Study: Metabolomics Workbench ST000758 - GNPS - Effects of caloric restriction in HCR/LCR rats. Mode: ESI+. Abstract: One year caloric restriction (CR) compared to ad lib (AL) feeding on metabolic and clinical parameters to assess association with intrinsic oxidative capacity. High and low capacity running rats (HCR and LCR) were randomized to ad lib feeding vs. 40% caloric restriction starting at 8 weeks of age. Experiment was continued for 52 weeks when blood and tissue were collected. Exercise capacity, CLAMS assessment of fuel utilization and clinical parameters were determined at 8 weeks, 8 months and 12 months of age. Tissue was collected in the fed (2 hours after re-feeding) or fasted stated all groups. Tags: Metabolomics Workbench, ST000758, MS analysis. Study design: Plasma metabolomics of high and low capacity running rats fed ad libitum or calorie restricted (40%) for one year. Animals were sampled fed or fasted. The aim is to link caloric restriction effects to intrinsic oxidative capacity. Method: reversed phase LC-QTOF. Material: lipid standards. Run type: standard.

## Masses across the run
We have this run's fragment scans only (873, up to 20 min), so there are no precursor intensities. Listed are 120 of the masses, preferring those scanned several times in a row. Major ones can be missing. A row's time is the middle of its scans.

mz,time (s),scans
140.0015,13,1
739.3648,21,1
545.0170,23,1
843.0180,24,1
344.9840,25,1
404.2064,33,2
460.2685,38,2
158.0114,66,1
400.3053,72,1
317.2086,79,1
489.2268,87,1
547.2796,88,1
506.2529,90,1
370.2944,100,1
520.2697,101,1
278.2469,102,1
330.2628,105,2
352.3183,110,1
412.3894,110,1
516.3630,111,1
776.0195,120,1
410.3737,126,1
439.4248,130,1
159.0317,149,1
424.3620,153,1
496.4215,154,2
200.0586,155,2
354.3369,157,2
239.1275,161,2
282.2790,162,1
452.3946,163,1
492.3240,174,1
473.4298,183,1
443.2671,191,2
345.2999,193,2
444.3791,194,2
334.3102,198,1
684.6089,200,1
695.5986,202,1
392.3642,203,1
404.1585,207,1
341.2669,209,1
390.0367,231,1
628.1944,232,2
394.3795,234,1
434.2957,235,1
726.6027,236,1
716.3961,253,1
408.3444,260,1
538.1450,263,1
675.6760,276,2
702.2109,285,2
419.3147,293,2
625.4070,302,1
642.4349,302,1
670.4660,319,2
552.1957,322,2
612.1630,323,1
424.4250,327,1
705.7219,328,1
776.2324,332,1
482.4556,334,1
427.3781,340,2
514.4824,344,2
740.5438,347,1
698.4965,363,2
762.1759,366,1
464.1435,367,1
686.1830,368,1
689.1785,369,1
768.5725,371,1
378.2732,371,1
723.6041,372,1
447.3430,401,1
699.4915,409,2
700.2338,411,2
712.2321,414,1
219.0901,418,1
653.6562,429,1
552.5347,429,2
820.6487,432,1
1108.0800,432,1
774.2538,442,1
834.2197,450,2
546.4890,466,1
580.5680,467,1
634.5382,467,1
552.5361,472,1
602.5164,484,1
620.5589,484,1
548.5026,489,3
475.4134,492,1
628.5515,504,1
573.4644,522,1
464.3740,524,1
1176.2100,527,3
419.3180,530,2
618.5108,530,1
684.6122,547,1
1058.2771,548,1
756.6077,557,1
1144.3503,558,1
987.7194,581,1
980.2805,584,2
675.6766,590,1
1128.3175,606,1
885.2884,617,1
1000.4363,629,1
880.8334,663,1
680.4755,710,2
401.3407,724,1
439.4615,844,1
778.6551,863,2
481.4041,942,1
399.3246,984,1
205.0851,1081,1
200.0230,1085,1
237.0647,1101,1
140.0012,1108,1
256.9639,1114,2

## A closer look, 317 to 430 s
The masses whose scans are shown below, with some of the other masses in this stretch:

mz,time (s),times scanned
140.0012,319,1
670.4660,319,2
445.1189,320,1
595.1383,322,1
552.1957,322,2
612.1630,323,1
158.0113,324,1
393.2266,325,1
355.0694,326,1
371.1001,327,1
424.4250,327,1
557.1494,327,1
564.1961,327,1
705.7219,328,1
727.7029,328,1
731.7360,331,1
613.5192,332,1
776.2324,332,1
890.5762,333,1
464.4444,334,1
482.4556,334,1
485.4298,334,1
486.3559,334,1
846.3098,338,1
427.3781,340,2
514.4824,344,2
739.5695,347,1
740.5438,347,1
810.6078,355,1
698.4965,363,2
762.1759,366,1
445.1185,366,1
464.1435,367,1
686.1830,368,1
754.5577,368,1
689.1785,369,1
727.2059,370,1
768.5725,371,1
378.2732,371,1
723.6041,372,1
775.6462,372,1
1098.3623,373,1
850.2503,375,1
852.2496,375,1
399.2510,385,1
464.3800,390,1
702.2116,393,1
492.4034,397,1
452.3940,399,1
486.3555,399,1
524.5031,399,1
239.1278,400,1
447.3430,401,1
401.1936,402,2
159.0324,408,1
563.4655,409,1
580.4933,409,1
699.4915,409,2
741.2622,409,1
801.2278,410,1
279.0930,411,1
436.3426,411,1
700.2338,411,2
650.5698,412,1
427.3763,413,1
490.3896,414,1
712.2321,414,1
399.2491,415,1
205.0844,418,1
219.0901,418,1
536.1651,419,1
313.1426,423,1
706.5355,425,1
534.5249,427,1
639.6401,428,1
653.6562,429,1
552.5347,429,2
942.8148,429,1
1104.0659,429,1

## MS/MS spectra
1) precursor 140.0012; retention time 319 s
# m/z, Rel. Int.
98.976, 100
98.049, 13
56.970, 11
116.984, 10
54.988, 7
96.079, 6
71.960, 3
Likely inorganic or metal-containing ion.

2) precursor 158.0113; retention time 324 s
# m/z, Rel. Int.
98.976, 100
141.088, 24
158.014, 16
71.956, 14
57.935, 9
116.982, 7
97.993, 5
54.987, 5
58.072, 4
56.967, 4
Likely inorganic or metal-containing ion.

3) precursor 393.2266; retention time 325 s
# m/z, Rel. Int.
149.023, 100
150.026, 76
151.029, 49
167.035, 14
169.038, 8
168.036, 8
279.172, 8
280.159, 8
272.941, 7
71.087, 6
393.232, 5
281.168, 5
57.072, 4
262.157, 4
Best ion formula, uncertain: C22H33O6+. The call may need more than this one scan.

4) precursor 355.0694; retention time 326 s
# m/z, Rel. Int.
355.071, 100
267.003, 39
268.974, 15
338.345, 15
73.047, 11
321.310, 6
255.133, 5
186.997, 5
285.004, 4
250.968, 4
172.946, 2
Likely siloxane background ion.

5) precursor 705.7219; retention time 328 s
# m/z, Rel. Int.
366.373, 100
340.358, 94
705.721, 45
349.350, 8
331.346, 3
Composition C46H93N2O2+; not identified further. Class: Fatty Acyls.
Assigned peaks:
- 705.721 C46H93N2O2+ (precursor)
- 366.373 C24H48NO+
- 340.358 C22H46NO+

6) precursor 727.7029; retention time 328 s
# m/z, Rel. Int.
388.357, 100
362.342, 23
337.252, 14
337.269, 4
C46H92N2NaO2+; most likely C46H92N2O2 as [M+Na]+. No structure assigned. Another ion of the same compound would help confirm this.
Assigned peaks:
- 362.342 C24H44NO+

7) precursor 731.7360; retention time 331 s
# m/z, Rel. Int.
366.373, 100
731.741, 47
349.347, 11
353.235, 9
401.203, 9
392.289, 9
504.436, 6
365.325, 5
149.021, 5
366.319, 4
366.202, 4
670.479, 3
The ion at 366.373 would be the monomer if this is a proton-bound dimer. Tentative formulas, best first: C48H95N2O2+, score 0.24.

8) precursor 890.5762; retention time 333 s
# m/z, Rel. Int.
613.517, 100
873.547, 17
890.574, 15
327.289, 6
C46H85NO13P+; most likely C46H81O13P as [M+NH4]+. No structure assigned. Class: Glycerophospholipids.
Assigned peaks:
- 890.574 C46H85NO13P+ (precursor)
- 873.547 C46H82O13P+ (NH3 lost)
- 613.517 C40H69O4+
- 327.289 C20H39O3+

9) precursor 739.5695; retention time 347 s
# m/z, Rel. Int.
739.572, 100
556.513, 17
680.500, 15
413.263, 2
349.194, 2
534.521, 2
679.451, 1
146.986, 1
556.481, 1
C40H81N2NaO6P+; most likely C40H81N2O6P as [M+Na]+. No structure assigned. Class: Sphingolipids.
Assigned peaks:
- 739.572 C40H81N2NaO6P+ (precursor)
- 680.500 C37H72NNaO6P+ (C3H9N lost)

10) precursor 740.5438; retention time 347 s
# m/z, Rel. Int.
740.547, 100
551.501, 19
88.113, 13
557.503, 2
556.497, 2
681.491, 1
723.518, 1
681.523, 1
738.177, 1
Best ion formula, uncertain: C38H79NO10P+.
Assigned peaks:
- 740.547 C38H79NO10P+ (precursor)
- 723.518 C38H76O10P+ (NH3 lost)
- 557.503 C34H70O3P+ (C4H9NO7 lost)
- 551.501 C35H67O4+

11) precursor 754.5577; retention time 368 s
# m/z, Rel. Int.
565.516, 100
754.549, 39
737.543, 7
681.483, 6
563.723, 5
Fragments are those of a phosphatidylglycerol (or its isomer BMP). Mass fits PG 33:0, C39H77O10P, as [M+NH4]+. Sum composition; the individual chains are not resolved.
Assigned peaks:
- 565.516 C36H69O4+

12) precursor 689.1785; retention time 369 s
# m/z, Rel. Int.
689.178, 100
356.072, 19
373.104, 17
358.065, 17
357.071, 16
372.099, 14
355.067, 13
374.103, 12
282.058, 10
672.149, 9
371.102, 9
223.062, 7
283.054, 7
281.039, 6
Mass differences fit NH3 to 672.149. Tentative formulas, best first: C26H33N4O18+, score 0.32.

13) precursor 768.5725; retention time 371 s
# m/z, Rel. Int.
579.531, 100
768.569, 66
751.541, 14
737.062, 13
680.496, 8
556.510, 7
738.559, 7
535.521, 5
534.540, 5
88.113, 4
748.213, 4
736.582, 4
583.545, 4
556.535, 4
PG 34:0, C40H79O10P, [M+NH4]+; phosphatidylglycerol (or its isomer BMP) by its class-specific fragments. Only the total of carbons and double bonds is known.
Assigned peaks:
- 768.569 C40H83NO10P+ (precursor)
- 738.559 C39H81NO9P+ (CH2O lost)
- 579.531 C37H71O4+
- 556.510 C37H66NO2+
- 535.521 C39H67+

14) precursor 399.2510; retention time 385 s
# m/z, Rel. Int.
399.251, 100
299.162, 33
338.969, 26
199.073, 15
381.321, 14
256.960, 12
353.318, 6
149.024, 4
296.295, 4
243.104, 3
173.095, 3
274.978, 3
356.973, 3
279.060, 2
Likely Tri(butoxyethyl)phosphate, CCCCOCCOP(=O)(OCCOCCCC)OCCOCCCC or a close isomer (C18H39O7P, [M+H]+).

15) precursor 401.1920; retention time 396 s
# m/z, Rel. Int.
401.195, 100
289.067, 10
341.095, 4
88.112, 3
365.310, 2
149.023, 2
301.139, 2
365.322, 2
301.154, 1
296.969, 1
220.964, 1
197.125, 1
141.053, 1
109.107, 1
Best ion formula, uncertain: C21H30NaO6+.

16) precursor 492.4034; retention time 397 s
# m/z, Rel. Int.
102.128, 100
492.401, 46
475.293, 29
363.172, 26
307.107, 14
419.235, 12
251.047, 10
Fragments with one fitting formula: 102.128 C6H16N+. Tentative formulas, best first: C30H54NO4+, score 0.09.

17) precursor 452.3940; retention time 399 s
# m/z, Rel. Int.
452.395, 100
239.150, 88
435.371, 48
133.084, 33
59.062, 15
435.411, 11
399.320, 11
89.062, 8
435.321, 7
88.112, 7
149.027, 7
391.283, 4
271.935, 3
Best ion formula, uncertain: C24H54NO6+. The call may need more than this one scan.

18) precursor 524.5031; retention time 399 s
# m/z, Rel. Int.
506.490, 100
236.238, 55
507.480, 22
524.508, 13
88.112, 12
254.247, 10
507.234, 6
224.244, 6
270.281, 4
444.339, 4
Best formula C33H65NO3 as [M+H]+; not identified further.
Assigned peaks:
- 524.508 C33H66NO3+ (precursor)
- 507.480 C33H63O3+ (NH3 lost)
- 506.490 C33H64NO2+ (H2O lost)
- 254.247 C16H32NO+
- 236.238 C16H30N+
- 88.112 C5H14N+

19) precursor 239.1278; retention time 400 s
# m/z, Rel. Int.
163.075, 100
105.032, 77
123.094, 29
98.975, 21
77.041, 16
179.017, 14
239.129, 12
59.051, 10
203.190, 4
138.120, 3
Best ion formula, uncertain: C13H19O4+. The call may need more than this one scan.

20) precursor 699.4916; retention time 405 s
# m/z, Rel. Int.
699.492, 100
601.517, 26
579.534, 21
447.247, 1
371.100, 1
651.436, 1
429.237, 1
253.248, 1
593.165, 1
C37H73NaO8P+; most likely C37H73O8P as [M+Na]+. No structure assigned. Class: Glycerophospholipids.
Assigned peaks:
- 699.492 C37H73NaO8P+ (precursor)
- 601.517 C37H70NaO4+ (H3PO4 lost)
- 579.534 C35H72NaO4+ (C2HO4P lost)
- 447.247 C20H41NaO7P+

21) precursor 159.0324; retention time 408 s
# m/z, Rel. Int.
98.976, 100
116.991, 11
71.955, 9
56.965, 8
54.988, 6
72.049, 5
Likely inorganic or metal-containing ion.

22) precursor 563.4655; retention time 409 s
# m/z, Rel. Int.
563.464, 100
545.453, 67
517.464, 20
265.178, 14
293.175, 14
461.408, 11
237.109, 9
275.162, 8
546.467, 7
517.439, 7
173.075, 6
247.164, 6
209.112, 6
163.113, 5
Composition C35H63O5+; not identified further. Another ion of the same compound would help confirm this.
Assigned peaks:
- 563.464 C35H63O5+ (precursor)
- 546.467 C35H62O4+•
- 545.453 C35H61O4+ (H2O lost)
- 517.464 C34H61O3+ (CH2O2 lost)
- 293.175 C17H25O4+
- 265.178 C16H25O3+

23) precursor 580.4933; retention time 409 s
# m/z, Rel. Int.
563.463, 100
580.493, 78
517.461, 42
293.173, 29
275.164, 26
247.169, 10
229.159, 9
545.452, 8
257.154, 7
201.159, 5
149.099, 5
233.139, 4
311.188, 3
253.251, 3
C35H66NO5+; most likely C35H62O5 as [M+NH4]+. No structure assigned.
Assigned peaks:
- 580.493 C35H66NO5+ (precursor)
- 563.463 C35H63O5+ (NH3 lost)
- 517.461 C34H61O3+ (CH5NO2 lost)
- 293.173 C17H25O4+
- 275.164 C17H23O3+
- 257.154 C17H21O2+
- 247.169 C16H23O2+
- 229.159 C16H21O+

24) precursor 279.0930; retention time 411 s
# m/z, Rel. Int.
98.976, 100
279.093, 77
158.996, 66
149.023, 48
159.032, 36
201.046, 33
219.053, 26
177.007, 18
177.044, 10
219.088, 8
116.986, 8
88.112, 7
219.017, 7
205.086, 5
Composition C18H16OP+; not identified further. Some main peaks are unassigned, so the spectrum may be mixed.

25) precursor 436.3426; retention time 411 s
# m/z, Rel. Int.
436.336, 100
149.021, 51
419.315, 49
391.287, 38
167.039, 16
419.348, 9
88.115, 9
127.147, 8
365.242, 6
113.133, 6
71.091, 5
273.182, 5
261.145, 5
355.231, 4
Mass differences fit NH3 to 419.315, C2H7N to 391.287. Fragments with one fitting formula: 113.133 C8H17+.

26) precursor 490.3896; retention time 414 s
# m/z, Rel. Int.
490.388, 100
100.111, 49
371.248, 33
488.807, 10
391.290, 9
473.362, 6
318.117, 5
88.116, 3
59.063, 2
Mass differences fit NH3 to 473.362. Fragments with one fitting formula: 100.111 C6H14N+.

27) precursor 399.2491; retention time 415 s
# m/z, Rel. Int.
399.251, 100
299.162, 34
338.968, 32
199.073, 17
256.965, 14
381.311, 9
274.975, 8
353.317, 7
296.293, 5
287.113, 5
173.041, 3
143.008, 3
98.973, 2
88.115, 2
Tri(butoxyethyl)phosphate, CCCCOCCOP(=O)(OCCOCCCC)OCCOCCCC or a close isomer (C18H39O7P, [M+H]+).

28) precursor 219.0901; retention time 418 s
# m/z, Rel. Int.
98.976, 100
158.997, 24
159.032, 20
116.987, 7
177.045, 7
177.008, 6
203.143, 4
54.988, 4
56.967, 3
Likely metal adduct ion.

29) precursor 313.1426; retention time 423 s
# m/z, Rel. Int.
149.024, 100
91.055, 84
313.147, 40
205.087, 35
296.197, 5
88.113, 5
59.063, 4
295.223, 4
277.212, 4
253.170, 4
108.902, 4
Likely Benzyl butyl phthalate, CCCCOC(=O)c1ccccc1C(=O)OCc1ccccc1 or a close isomer (C19H20O4, [M+H]+). Class: Benzene and substituted derivatives.
Possible structures for C19H20O4 [M+H]+ (probability):
- Benzyl butyl phthalate, CCCCOC(=O)c1ccccc1C(=O)OCc1ccccc1 0.44
- something else 0.56
Assigned peaks:
- 313.147 C19H21O4+ (precursor)
- 205.087 C12H13O3+ (C7H8O lost)
- 149.024 C8H5O3+ (C11H16O lost)
- 91.055 C7H7+

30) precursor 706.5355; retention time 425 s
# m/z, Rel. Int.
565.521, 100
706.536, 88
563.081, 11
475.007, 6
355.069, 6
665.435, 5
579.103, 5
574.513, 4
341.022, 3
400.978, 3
PE 33:0, C38H76NO8P, [M+H]+; phosphatidylethanolamine by its class-specific fragments. Sum composition; the individual chains are not resolved.
Assigned peaks:
- 706.536 C38H77NO8P+ (precursor)
- 565.521 C36H69O4+ (C2H8NO4P lost)

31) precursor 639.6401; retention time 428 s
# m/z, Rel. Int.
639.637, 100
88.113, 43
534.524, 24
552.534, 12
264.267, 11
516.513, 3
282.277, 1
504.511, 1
Fragments with one fitting formula: 88.113 C5H14N+. Tentative formulas, best first: C40H83N2O3+, score 0.38.

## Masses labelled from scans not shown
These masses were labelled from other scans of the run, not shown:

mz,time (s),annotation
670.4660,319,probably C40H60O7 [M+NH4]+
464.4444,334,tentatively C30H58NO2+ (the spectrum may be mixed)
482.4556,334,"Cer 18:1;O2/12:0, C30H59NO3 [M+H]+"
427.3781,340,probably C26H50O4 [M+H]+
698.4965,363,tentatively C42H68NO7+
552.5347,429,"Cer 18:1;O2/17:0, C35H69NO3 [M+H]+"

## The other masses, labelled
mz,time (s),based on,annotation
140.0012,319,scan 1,probably an inorganic or metal-containing ion
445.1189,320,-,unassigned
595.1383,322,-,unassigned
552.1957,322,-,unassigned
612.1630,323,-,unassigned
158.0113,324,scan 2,probably an inorganic or metal-containing ion
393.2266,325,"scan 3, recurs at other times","tentatively C22H33O6+ (perhaps background, or a peak's tail)"
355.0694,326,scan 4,probably a siloxane background ion
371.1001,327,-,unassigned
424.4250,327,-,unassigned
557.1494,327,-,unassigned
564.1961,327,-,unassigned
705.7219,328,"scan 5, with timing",probably [M+H]+ of the molecule that gives 727.7029 (C46H92N2O2)
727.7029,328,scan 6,probably C46H92N2O2 [M+Na]+
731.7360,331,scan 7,unassigned
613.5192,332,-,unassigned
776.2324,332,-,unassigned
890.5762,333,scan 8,probably C46H81O13P [M+NH4]+
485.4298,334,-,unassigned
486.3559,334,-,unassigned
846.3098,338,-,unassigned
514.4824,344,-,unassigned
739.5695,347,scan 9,probably C40H81N2O6P [M+Na]+
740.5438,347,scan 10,tentatively C38H79NO10P+
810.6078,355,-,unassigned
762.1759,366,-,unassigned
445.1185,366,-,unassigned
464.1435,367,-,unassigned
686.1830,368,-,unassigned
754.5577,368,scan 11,"PG 33:0 or its isomer BMP, C39H77O10P [M+NH4]+"
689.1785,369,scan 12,unassigned
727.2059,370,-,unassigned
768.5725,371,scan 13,"PG 34:0 or its isomer BMP, C40H79O10P [M+NH4]+"
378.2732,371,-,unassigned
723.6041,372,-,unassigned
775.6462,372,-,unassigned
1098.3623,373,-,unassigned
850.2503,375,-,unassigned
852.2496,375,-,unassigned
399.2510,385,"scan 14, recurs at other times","likely Tri(butoxyethyl)phosphate or an isomer, C18H39O7P [M+H]+, usually a lab contaminant (perhaps background, or a peak's tail)"
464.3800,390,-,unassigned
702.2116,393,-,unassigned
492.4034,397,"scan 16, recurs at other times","unassigned (perhaps background, or a peak's tail)"
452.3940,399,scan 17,tentatively C24H54NO6+
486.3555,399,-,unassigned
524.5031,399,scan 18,probably C33H65NO3 [M+H]+
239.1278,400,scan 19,tentatively C13H19O4+
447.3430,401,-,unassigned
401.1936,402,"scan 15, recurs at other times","tentatively C21H30NaO6+ (perhaps background, or a peak's tail)"
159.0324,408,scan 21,probably an inorganic or metal-containing ion
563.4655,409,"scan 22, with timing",probably [M+H]+ of the molecule that gives 580.4933 (C35H62O5)
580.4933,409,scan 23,probably C35H62O5 [M+NH4]+
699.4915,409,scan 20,probably C37H73O8P [M+Na]+
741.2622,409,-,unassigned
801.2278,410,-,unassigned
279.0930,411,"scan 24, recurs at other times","probably C18H16OP+ (the spectrum may be mixed) (perhaps background, or a peak's tail)"
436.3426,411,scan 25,unassigned
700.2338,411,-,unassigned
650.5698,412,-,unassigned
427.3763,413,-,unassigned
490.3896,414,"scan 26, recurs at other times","unassigned (perhaps background, or a peak's tail)"
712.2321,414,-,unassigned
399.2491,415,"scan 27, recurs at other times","likely Tri(butoxyethyl)phosphate or an isomer, C18H39O7P [M+H]+, usually a lab contaminant (perhaps background, or a peak's tail)"
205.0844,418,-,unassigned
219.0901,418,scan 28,probably a metal adduct ion
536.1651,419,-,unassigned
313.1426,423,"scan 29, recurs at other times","likely Benzyl butyl phthalate or an isomer, C19H20O4 [M+H]+, usually a lab contaminant (perhaps background, or a peak's tail)"
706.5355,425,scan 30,"PE 33:0, C38H76NO8P [M+H]+"
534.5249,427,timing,probably [M+H-H2O]+ of the molecule that gives 552.5347 (Cer 18:1;O2/17:0)
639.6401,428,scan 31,unassigned
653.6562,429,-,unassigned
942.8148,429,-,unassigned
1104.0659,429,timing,probably [2M+H]+ of the molecule that gives 552.5347 (Cer 18:1;O2/17:0)

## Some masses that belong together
- At 328 s, 2 masses probably come from one molecule, C46H92N2O2: 727.7029 [M+Na]+ and 705.7219 [M+H]+.
- At 409 s, 2 masses probably come from one molecule, C35H62O5: 580.4933 [M+NH4]+ and 563.4655 [M+H]+.
- At 429 s, 3 masses probably come from one molecule, Cer 18:1;O2/17:0 (C35H69NO3): 552.5347 [M+H]+, 534.5249 [M+H-H2O]+ and 1104.0659 [2M+H]+.